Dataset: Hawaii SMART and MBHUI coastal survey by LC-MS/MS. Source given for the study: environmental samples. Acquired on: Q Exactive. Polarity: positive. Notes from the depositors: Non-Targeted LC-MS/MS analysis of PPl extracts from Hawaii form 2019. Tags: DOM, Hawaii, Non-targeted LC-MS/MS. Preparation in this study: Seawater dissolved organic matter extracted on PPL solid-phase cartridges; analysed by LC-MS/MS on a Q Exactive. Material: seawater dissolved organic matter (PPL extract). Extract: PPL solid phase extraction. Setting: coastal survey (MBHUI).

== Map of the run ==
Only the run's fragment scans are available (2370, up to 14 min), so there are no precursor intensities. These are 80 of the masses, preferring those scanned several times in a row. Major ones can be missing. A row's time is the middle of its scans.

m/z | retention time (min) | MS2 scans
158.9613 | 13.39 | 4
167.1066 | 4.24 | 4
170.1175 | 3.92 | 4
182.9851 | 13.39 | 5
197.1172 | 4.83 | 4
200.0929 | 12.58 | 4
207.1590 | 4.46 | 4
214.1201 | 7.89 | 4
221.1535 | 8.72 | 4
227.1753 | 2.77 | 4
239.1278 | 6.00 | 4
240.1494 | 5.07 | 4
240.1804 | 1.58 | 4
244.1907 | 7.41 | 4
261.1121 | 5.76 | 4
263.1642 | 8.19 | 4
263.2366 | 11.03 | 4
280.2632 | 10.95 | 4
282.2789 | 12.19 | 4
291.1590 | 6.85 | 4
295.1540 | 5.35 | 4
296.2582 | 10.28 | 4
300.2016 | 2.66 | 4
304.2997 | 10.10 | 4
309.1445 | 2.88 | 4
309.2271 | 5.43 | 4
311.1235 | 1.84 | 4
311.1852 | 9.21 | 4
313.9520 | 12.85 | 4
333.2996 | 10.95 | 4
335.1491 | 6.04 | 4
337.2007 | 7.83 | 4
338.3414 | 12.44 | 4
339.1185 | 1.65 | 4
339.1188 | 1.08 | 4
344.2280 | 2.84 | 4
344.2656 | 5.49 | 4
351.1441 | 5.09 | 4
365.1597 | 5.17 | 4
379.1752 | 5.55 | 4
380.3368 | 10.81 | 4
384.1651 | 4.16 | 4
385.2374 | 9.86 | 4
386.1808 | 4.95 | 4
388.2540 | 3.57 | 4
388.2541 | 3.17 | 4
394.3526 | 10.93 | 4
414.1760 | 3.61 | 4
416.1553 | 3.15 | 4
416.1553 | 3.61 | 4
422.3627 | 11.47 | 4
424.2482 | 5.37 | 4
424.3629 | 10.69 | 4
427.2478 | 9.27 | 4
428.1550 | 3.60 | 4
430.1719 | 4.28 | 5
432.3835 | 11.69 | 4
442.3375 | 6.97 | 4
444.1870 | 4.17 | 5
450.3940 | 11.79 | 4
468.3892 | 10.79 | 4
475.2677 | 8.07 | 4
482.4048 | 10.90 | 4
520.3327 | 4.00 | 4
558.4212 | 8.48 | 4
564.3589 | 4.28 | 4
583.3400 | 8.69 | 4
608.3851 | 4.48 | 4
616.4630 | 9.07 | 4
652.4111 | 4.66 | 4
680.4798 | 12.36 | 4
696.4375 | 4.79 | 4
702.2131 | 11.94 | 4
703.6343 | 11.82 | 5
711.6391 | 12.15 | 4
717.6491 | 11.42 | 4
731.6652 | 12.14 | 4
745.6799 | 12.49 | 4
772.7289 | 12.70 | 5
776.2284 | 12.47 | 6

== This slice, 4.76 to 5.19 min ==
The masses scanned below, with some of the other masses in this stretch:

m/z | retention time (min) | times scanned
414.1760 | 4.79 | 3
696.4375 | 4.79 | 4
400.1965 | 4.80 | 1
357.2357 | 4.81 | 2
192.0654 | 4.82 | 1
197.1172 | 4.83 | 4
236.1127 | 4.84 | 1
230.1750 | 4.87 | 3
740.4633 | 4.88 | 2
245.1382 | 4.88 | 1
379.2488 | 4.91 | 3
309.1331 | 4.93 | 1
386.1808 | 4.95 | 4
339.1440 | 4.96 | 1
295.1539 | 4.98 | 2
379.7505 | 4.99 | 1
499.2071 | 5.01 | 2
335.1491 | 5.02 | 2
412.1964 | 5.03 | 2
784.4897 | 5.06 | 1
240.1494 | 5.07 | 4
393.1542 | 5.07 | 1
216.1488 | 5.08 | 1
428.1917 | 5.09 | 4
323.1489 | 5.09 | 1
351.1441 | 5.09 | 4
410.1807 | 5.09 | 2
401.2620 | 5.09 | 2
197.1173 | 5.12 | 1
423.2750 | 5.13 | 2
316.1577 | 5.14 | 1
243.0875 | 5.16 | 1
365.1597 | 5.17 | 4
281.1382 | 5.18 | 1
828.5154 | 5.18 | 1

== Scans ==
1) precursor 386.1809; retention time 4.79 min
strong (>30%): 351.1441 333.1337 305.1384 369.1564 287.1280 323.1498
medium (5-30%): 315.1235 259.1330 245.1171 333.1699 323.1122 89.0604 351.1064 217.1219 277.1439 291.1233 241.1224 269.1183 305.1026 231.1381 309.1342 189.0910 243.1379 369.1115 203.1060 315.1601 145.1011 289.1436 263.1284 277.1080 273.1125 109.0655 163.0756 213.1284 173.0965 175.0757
Ion C18H28NO8+, likely [M+NH4]+ of C18H24O8; structure open.
Peak formulas, by exact mass: m/z 89.0604 C4H9O2+; m/z 109.0655 C7H9O+; m/z 163.0756 C10H11O2+; m/z 173.0965 C12H13O+; m/z 175.0757 C11H11O2+; m/z 189.0910 C12H13O2+; m/z 213.1284 C15H17O+; m/z 217.1219 C14H17O2+; m/z 231.1381 C15H19O2+; m/z 241.1224 C16H17O2+; m/z 243.1379 C16H19O2+; m/z 245.1171 C15H17O3+; m/z 259.1330 C16H19O3+; m/z 263.1284 C15H19O4+; m/z 269.1183 C17H17O3+; m/z 273.1125 C16H17O4+; m/z 277.1080 C15H17O5+; m/z 277.1439 C16H21O4+; m/z 287.1280 C17H19O4+; m/z 289.1436 C17H21O4+; m/z 291.1233 C16H19O5+; m/z 305.1026 C16H17O6+; m/z 305.1384 C17H21O5+; m/z 309.1342 C16H21O6+ loss of C2H7NO2; m/z 315.1235 C18H19O5+; m/z 323.1122 C16H19O7+; m/z 323.1498 C17H23O6+ loss of CH5NO2; m/z 333.1337 C18H21O6+ loss of 2 H2O + NH3; m/z 351.1441 C18H23O7+ loss of H2O + NH3; m/z 369.1564 C18H25O8+ loss of NH3

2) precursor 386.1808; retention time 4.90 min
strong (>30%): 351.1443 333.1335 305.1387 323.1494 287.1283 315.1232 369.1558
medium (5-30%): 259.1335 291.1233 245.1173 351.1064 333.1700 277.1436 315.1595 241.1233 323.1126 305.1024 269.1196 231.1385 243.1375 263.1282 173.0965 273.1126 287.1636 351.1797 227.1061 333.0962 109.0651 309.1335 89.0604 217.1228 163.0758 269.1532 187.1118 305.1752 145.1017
Ion C18H28NO8+, likely [M+NH4]+ of C18H24O8; structure open.
Peak formulas, by exact mass: m/z 89.0604 C4H9O2+; m/z 109.0651 C7H9O+; m/z 163.0758 C10H11O2+; m/z 173.0965 C12H13O+; m/z 187.1118 C13H15O+; m/z 217.1228 C14H17O2+; m/z 231.1385 C15H19O2+; m/z 241.1233 C16H17O2+; m/z 243.1375 C16H19O2+; m/z 245.1173 C15H17O3+; m/z 259.1335 C16H19O3+; m/z 263.1282 C15H19O4+; m/z 273.1126 C16H17O4+; m/z 277.1436 C16H21O4+; m/z 287.1283 C17H19O4+; m/z 291.1233 C16H19O5+; m/z 305.1024 C16H17O6+; m/z 305.1387 C17H21O5+; m/z 309.1335 C16H21O6+ loss of C2H7NO2; m/z 315.1232 C18H19O5+; m/z 323.1126 C16H19O7+; m/z 323.1494 C17H23O6+ loss of CH5NO2; m/z 333.1335 C18H21O6+ loss of 2 H2O + NH3; m/z 351.1443 C18H23O7+ loss of H2O + NH3; m/z 369.1558 C18H25O8+ loss of NH3

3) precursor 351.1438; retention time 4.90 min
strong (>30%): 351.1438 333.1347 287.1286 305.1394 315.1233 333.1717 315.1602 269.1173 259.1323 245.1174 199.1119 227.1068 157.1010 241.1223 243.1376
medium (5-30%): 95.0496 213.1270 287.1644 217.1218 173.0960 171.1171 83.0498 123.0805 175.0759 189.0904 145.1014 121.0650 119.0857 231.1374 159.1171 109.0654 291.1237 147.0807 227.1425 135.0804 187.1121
Composition C18H23O7+; not identified further.
Peak formulas, by exact mass: m/z 83.0498 C5H7O+; m/z 95.0496 C6H7O+; m/z 109.0654 C7H9O+; m/z 119.0857 C9H11+; m/z 121.0650 C8H9O+; m/z 123.0805 C8H11O+; m/z 135.0804 C9H11O+; m/z 147.0807 C10H11O+; m/z 157.1010 C12H13+; m/z 159.1171 C12H15+; m/z 171.1171 C13H15+; m/z 173.0960 C12H13O+; m/z 175.0759 C11H11O2+; m/z 187.1121 C13H15O+; m/z 189.0904 C12H13O2+; m/z 199.1119 C14H15O+; m/z 213.1270 C15H17O+; m/z 217.1218 C14H17O2+; m/z 227.1068 C15H15O2+; m/z 227.1425 C16H19O+; m/z 241.1223 C16H17O2+; m/z 243.1376 C16H19O2+; m/z 245.1174 C15H17O3+; m/z 269.1173 C17H17O3+; m/z 287.1286 C17H19O4+ loss of CH2O2 + H2O; m/z 291.1237 C16H19O5+ loss of C2H4O2; m/z 305.1394 C17H21O5+ loss of CH2O2; m/z 315.1233 C18H19O5+ loss of 2 H2O; m/z 333.1347 C18H21O6+ loss of H2O; m/z 351.1438 C18H23O7+ (precursor)

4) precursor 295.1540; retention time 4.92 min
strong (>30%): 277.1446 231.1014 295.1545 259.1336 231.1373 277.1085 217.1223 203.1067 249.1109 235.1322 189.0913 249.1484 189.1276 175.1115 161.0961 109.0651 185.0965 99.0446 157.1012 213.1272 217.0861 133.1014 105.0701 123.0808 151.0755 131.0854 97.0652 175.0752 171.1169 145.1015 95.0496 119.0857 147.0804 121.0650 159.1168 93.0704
Ion C16H23O5+, likely [M+H]+ of C16H22O5; structure open.
Peak formulas, by exact mass: m/z 93.0704 C7H9+; m/z 95.0496 C6H7O+; m/z 97.0652 C6H9O+; m/z 99.0446 C5H7O2+; m/z 105.0701 C8H9+; m/z 109.0651 C7H9O+; m/z 119.0857 C9H11+; m/z 121.0650 C8H9O+; m/z 123.0808 C8H11O+; m/z 131.0854 C10H11+; m/z 147.0804 C10H11O+; m/z 151.0755 C9H11O2+; m/z 157.1012 C12H13+; m/z 159.1168 C12H15+; m/z 161.0961 C11H13O+; m/z 171.1169 C13H15+; m/z 175.0752 C11H11O2+; m/z 175.1115 C12H15O+; m/z 185.0965 C13H13O+; m/z 189.0913 C12H13O2+; m/z 189.1276 C13H17O+; m/z 203.1067 C13H15O2+ loss of C3H8O3; m/z 213.1272 C15H17O+; m/z 217.0861 C13H13O3+; m/z 217.1223 C14H17O2+ loss of C2H6O3; m/z 231.1014 C14H15O3+; m/z 249.1484 C15H21O3+ loss of CH2O2; m/z 259.1336 C16H19O3+ loss of 2 H2O; m/z 277.1446 C16H21O4+ loss of H2O; m/z 295.1545 C16H23O5+ (precursor)

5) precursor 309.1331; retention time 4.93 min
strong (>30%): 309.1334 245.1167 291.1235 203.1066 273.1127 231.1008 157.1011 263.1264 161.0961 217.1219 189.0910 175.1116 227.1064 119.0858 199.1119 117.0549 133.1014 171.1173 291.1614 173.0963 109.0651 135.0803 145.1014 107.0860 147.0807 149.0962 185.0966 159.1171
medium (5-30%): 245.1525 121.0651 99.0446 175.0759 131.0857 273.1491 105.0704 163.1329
Ion C16H21O6+, likely [M+H]+ of C16H20O6; structure open.
Peak formulas, by exact mass: m/z 99.0446 C5H7O2+; m/z 105.0704 C8H9+; m/z 107.0860 C8H11+; m/z 109.0651 C7H9O+; m/z 117.0549 C5H9O3+; m/z 119.0858 C9H11+; m/z 121.0651 C8H9O+; m/z 131.0857 C10H11+; m/z 135.0803 C9H11O+; m/z 147.0807 C10H11O+; m/z 149.0962 C10H13O+; m/z 157.1011 C12H13+; m/z 159.1171 C12H15+; m/z 161.0961 C11H13O+; m/z 171.1173 C13H15+; m/z 173.0963 C12H13O+; m/z 175.0759 C11H11O2+; m/z 175.1116 C12H15O+; m/z 185.0966 C13H13O+; m/z 189.0910 C12H13O2+; m/z 199.1119 C14H15O+; m/z 203.1066 C13H15O2+; m/z 217.1219 C14H17O2+ loss of C2H4O4; m/z 227.1064 C15H15O2+; m/z 273.1127 C16H17O4+ loss of 2 H2O; m/z 291.1235 C16H19O5+ loss of H2O; m/z 309.1334 C16H21O6+ (precursor)

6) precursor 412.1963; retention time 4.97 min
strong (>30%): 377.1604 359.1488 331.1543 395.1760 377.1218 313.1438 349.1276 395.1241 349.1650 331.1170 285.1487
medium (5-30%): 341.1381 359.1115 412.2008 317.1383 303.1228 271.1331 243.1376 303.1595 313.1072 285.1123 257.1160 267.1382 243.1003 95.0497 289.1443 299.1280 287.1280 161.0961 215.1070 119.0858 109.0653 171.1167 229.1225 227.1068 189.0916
Ion C20H30NO8+, likely [M+NH4]+ of C20H26O8; structure open.
Peak formulas, by exact mass: m/z 95.0497 C6H7O+; m/z 109.0653 C7H9O+; m/z 119.0858 C9H11+; m/z 161.0961 C11H13O+; m/z 171.1167 C13H15+; m/z 189.0916 C12H13O2+; m/z 215.1070 C14H15O2+; m/z 229.1225 C15H17O2+; m/z 243.1376 C16H19O2+; m/z 267.1382 C18H19O2+; m/z 271.1331 C17H19O3+; m/z 285.1123 C17H17O4+; m/z 285.1487 C18H21O3+; m/z 287.1280 C17H19O4+; m/z 289.1443 C17H21O4+; m/z 299.1280 C18H19O4+; m/z 303.1228 C17H19O5+; m/z 303.1595 C18H23O4+; m/z 313.1072 C18H17O5+; m/z 313.1438 C19H21O4+; m/z 317.1383 C18H21O5+; m/z 331.1543 C19H23O5+; m/z 341.1381 C20H21O5+; m/z 349.1650 C19H25O6+ loss of CH5NO2; m/z 359.1488 C20H23O6+ loss of 2 H2O + NH3; m/z 377.1604 C20H25O7+ loss of H2O + NH3; m/z 412.2008 C20H30NO8+ (precursor)

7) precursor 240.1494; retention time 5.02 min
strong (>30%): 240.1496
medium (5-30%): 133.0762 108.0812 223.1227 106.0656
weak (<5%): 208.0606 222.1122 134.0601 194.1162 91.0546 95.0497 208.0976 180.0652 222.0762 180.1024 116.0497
Neutral formula C15H17N3 ([M+H]+); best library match Ditolylguanidine, SMILES Cc1ccccc1NC(=N)Nc1ccccc1C.
Peak formulas, by exact mass: m/z 91.0546 C7H7+; m/z 106.0656 C7H8N+; m/z 108.0812 C7H10N+; m/z 116.0497 C8H6N+; m/z 133.0762 C8H9N2+; m/z 223.1227 C15H15N2+ loss of NH3; m/z 240.1496 C15H18N3+ (precursor)

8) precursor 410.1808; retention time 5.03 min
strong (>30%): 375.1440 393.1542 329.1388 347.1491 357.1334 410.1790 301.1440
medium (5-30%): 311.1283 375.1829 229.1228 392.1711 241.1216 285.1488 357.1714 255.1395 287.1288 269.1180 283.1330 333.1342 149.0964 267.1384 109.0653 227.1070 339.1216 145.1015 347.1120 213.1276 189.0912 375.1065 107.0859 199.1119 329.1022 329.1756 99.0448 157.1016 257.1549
Composition C20H28NO8+; not identified further.
Peak formulas, by exact mass: m/z 99.0448 C5H7O2+; m/z 107.0859 C8H11+; m/z 109.0653 C7H9O+; m/z 149.0964 C10H13O+; m/z 157.1016 C12H13+; m/z 189.0912 C12H13O2+; m/z 199.1119 C14H15O+; m/z 213.1276 C15H17O+; m/z 227.1070 C15H15O2+; m/z 229.1228 C15H17O2+; m/z 257.1549 C17H21O2+; m/z 267.1384 C18H19O2+; m/z 269.1180 C17H17O3+; m/z 283.1330 C18H19O3+; m/z 285.1488 C18H21O3+; m/z 287.1288 C17H19O4+; m/z 301.1440 C18H21O4+; m/z 311.1283 C19H19O4+; m/z 329.1022 C18H17O6+; m/z 329.1388 C19H21O5+; m/z 333.1342 C18H21O6+ loss of C2H7NO2; m/z 347.1491 C19H23O6+ loss of CH5NO2; m/z 357.1334 C20H21O6+ loss of 2 H2O + NH3; m/z 375.1440 C20H23O7+ loss of H2O + NH3; m/z 392.1711 C20H26NO7+ loss of H2O; m/z 393.1542 C20H25O8+ loss of NH3; m/z 410.1790 C20H28NO8+ (precursor)

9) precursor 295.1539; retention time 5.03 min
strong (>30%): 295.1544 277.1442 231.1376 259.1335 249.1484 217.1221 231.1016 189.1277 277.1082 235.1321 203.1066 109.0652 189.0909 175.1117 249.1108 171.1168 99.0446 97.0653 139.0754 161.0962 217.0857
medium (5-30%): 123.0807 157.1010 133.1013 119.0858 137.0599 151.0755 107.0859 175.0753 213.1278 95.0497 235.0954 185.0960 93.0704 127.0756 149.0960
Ion C16H23O5+, likely [M+H]+ of C16H22O5; structure open.
Structure candidates for C16H22O5 [M+H]+, most likely first: CC1=C(C=O)OC2OC3(C)CCC4C(C)CCC1C24OO3: 0.12; CC=C1C(=O)OC2OC3(C)CCC4C(C)CCC1C24OO3: 0.03; other: 0.85
Peak formulas, by exact mass: m/z 93.0704 C7H9+; m/z 95.0497 C6H7O+; m/z 97.0653 C6H9O+; m/z 99.0446 C5H7O2+; m/z 107.0859 C8H11+; m/z 109.0652 C7H9O+; m/z 119.0858 C9H11+; m/z 123.0807 C8H11O+; m/z 127.0756 C7H11O2+; m/z 137.0599 C8H9O2+; m/z 139.0754 C8H11O2+; m/z 149.0960 C10H13O+; m/z 151.0755 C9H11O2+; m/z 157.1010 C12H13+; m/z 161.0962 C11H13O+; m/z 171.1168 C13H15+; m/z 175.0753 C11H11O2+; m/z 175.1117 C12H15O+; m/z 185.0960 C13H13O+; m/z 189.0909 C12H13O2+; m/z 189.1277 C13H17O+; m/z 203.1066 C13H15O2+ loss of C3H8O3; m/z 213.1278 C15H17O+; m/z 217.0857 C13H13O3+; m/z 217.1221 C14H17O2+ loss of C2H6O3; m/z 231.1016 C14H15O3+; m/z 231.1376 C15H19O2+ loss of CH2O2 + H2O; m/z 249.1484 C15H21O3+ loss of CH2O2; m/z 259.1335 C16H19O3+ loss of 2 H2O; m/z 277.1442 C16H21O4+ loss of H2O; m/z 295.1544 C16H23O5+ (precursor)

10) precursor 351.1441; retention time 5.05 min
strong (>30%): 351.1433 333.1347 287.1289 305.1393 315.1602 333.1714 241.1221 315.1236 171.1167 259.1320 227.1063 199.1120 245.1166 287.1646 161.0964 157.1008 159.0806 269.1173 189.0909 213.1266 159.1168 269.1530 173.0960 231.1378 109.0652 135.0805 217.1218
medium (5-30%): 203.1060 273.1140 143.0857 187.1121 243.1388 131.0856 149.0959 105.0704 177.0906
Composition C18H23O7+; not identified further.
Peak formulas, by exact mass: m/z 105.0704 C8H9+; m/z 109.0652 C7H9O+; m/z 131.0856 C10H11+; m/z 135.0805 C9H11O+; m/z 143.0857 C11H11+; m/z 149.0959 C10H13O+; m/z 157.1008 C12H13+; m/z 159.0806 C11H11O+; m/z 159.1168 C12H15+; m/z 161.0964 C11H13O+; m/z 171.1167 C13H15+; m/z 173.0960 C12H13O+; m/z 177.0906 C11H13O2+; m/z 187.1121 C13H15O+; m/z 189.0909 C12H13O2+; m/z 199.1120 C14H15O+; m/z 217.1218 C14H17O2+; m/z 227.1063 C15H15O2+; m/z 231.1378 C15H19O2+; m/z 241.1221 C16H17O2+; m/z 243.1388 C16H19O2+; m/z 269.1173 C17H17O3+; m/z 287.1289 C17H19O4+ loss of CH2O2 + H2O; m/z 305.1393 C17H21O5+ loss of CH2O2; m/z 315.1236 C18H19O5+ loss of 2 H2O; m/z 333.1347 C18H21O6+ loss of H2O; m/z 351.1433 C18H23O7+ (precursor)

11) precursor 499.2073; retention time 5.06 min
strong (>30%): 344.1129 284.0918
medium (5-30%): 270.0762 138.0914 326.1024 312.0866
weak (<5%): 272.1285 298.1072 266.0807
Tentative composition C26H31N2O8+.
Peak formulas, by exact mass: m/z 138.0914 C8H12NO+; m/z 270.0762 C15H12NO4+; m/z 272.1285 C16H18NO3+; m/z 284.0918 C16H14NO4+; m/z 312.0866 C17H14NO5+; m/z 326.1024 C18H16NO5+; m/z 344.1129 C18H18NO6+

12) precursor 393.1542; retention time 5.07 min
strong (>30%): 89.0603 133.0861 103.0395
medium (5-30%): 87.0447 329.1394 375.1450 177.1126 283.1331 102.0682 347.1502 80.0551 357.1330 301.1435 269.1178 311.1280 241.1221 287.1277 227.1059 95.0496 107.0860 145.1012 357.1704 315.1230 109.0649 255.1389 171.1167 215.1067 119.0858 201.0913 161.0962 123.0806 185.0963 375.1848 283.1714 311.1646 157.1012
Composition C20H25O8+; not identified further.
Peak formulas, by exact mass: m/z 87.0447 C4H7O2+; m/z 89.0603 C4H9O2+; m/z 95.0496 C6H7O+; m/z 103.0395 C4H7O3+; m/z 107.0860 C8H11+; m/z 109.0649 C7H9O+; m/z 119.0858 C9H11+; m/z 123.0806 C8H11O+; m/z 157.1012 C12H13+; m/z 161.0962 C11H13O+; m/z 171.1167 C13H15+; m/z 177.1126 C8H17O4+; m/z 185.0963 C13H13O+; m/z 201.0913 C13H13O2+; m/z 215.1067 C14H15O2+; m/z 241.1221 C16H17O2+; m/z 255.1389 C17H19O2+; m/z 269.1178 C17H17O3+; m/z 283.1331 C18H19O3+; m/z 287.1277 C17H19O4+; m/z 301.1435 C18H21O4+ loss of C2H4O4; m/z 311.1280 C19H19O4+; m/z 315.1230 C18H19O5+ loss of C2H6O3; m/z 329.1394 C19H21O5+ loss of CH2O2 + H2O; m/z 347.1502 C19H23O6+ loss of CH2O2; m/z 357.1330 C20H21O6+ loss of 2 H2O; m/z 375.1450 C20H23O7+ loss of H2O

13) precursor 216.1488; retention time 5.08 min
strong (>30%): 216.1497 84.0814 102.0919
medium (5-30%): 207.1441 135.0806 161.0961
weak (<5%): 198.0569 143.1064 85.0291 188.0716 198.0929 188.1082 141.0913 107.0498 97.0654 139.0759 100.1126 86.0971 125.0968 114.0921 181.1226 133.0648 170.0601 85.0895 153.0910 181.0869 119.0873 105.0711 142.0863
Low-mass fragments fit 161.0961 C11H13O+, 141.0913 C8H13O2+, 100.1126 C6H14N+, 86.0971 C5H12N+, 84.0814 C5H10N+. Possible markers: 84.0814 (lysine or pipecolate immonium). Formula: undetermined. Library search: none.

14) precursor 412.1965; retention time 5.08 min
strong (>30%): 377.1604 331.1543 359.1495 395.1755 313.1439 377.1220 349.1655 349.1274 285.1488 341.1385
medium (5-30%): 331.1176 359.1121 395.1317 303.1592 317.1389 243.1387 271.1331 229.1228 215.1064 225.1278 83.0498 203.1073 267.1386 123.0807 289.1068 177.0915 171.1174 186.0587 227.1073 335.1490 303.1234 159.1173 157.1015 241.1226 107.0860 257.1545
Ion C20H30NO8+, likely [M+NH4]+ of C20H26O8; structure open.
Peak formulas, by exact mass: m/z 83.0498 C5H7O+; m/z 107.0860 C8H11+; m/z 123.0807 C8H11O+; m/z 157.1015 C12H13+; m/z 159.1173 C12H15+; m/z 171.1174 C13H15+; m/z 177.0915 C11H13O2+; m/z 203.1073 C13H15O2+; m/z 215.1064 C14H15O2+; m/z 225.1278 C16H17O+; m/z 229.1228 C15H17O2+; m/z 243.1387 C16H19O2+; m/z 257.1545 C17H21O2+; m/z 267.1386 C18H19O2+; m/z 271.1331 C17H19O3+; m/z 285.1488 C18H21O3+; m/z 303.1234 C17H19O5+; m/z 303.1592 C18H23O4+; m/z 313.1439 C19H21O4+; m/z 317.1389 C18H21O5+; m/z 331.1176 C18H19O6+; m/z 331.1543 C19H23O5+; m/z 335.1490 C18H23O6+ loss of C2H7NO2; m/z 341.1385 C20H21O5+; m/z 349.1655 C19H25O6+ loss of CH5NO2; m/z 359.1495 C20H23O6+ loss of 2 H2O + NH3; m/z 377.1604 C20H25O7+ loss of H2O + NH3

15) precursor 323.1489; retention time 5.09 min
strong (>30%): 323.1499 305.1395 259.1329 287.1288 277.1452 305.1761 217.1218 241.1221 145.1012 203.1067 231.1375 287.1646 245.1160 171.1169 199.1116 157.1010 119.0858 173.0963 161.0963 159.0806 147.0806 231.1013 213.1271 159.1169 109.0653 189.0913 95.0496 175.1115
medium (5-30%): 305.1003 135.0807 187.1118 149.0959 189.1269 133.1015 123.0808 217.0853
Composition C17H23O6+; not identified further.
Peak formulas, by exact mass: m/z 95.0496 C6H7O+; m/z 109.0653 C7H9O+; m/z 119.0858 C9H11+; m/z 123.0808 C8H11O+; m/z 135.0807 C9H11O+; m/z 147.0806 C10H11O+; m/z 149.0959 C10H13O+; m/z 157.1010 C12H13+; m/z 159.0806 C11H11O+; m/z 159.1169 C12H15+; m/z 161.0963 C11H13O+; m/z 171.1169 C13H15+; m/z 173.0963 C12H13O+; m/z 175.1115 C12H15O+; m/z 187.1118 C13H15O+; m/z 189.0913 C12H13O2+; m/z 189.1269 C13H17O+; m/z 199.1116 C14H15O+; m/z 203.1067 C13H15O2+; m/z 213.1271 C15H17O+; m/z 217.1218 C14H17O2+; m/z 231.1013 C14H15O3+ loss of C3H8O3; m/z 231.1375 C15H19O2+ loss of C2H4O4; m/z 241.1221 C16H17O2+; m/z 259.1329 C16H19O3+ loss of CH2O2 + H2O; m/z 287.1288 C17H19O4+ loss of 2 H2O; m/z 305.1395 C17H21O5+ loss of H2O; m/z 323.1499 C17H23O6+ (precursor)

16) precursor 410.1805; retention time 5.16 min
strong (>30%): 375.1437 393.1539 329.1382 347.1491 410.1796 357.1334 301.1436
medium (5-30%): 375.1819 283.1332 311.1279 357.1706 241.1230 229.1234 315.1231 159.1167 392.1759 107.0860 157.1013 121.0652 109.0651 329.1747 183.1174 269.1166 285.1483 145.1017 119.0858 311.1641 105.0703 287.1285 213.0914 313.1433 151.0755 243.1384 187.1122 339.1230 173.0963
Ion C20H28NO8+, likely [M+NH4]+ of C20H24O8; structure open.
Peak formulas, by exact mass: m/z 105.0703 C8H9+; m/z 107.0860 C8H11+; m/z 109.0651 C7H9O+; m/z 119.0858 C9H11+; m/z 121.0652 C8H9O+; m/z 151.0755 C9H11O2+; m/z 157.1013 C12H13+; m/z 159.1167 C12H15+; m/z 173.0963 C12H13O+; m/z 183.1174 C14H15+; m/z 187.1122 C13H15O+; m/z 213.0914 C14H13O2+; m/z 229.1234 C15H17O2+; m/z 241.1230 C16H17O2+; m/z 243.1384 C16H19O2+; m/z 283.1332 C18H19O3+; m/z 285.1483 C18H21O3+; m/z 287.1285 C17H19O4+; m/z 301.1436 C18H21O4+; m/z 311.1279 C19H19O4+; m/z 313.1433 C19H21O4+; m/z 315.1231 C18H19O5+; m/z 329.1382 C19H21O5+; m/z 339.1230 C20H19O5+; m/z 347.1491 C19H23O6+ loss of CH5NO2; m/z 357.1334 C20H21O6+ loss of 2 H2O + NH3; m/z 375.1437 C20H23O7+ loss of H2O + NH3; m/z 410.1796 C20H28NO8+ (precursor)

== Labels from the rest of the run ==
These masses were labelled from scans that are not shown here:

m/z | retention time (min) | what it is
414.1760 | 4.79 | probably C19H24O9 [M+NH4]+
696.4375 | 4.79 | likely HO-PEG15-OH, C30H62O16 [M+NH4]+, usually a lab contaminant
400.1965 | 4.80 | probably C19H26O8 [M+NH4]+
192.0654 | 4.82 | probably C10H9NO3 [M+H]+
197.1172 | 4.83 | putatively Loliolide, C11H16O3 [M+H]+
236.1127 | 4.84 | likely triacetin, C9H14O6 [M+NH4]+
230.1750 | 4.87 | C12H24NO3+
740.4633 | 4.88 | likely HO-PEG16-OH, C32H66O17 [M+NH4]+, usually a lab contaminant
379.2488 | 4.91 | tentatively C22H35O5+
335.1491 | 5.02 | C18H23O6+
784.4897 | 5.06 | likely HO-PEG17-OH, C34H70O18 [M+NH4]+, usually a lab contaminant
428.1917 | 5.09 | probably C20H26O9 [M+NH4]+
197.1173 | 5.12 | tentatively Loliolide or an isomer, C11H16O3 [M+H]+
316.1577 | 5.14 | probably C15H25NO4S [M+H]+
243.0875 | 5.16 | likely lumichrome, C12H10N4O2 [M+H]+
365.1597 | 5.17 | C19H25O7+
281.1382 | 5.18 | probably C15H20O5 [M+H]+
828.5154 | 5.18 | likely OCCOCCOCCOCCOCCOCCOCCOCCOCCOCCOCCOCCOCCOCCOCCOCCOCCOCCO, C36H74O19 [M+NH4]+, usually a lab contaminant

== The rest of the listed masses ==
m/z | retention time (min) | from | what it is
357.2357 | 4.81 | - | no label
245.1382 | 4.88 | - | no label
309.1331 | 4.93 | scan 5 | probably C16H20O6 [M+H]+
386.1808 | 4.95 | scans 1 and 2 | probably C18H24O8 [M+NH4]+
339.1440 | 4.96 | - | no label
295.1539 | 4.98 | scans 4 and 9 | probably C16H22O5 [M+H]+
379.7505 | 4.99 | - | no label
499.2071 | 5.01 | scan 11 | tentatively C26H31N2O8+
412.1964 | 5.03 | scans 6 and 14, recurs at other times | probably C20H26O8 [M+NH4]+ (perhaps background, or a peak's tail)
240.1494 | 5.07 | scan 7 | putatively Ditolylguanidine, C15H17N3 [M+H]+, usually a lab contaminant
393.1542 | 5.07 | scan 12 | C20H25O8+
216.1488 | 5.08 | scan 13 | no label
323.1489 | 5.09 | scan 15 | C17H23O6+
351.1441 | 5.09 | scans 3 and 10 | C18H23O7+
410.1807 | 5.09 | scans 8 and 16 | probably C20H24O8 [M+NH4]+
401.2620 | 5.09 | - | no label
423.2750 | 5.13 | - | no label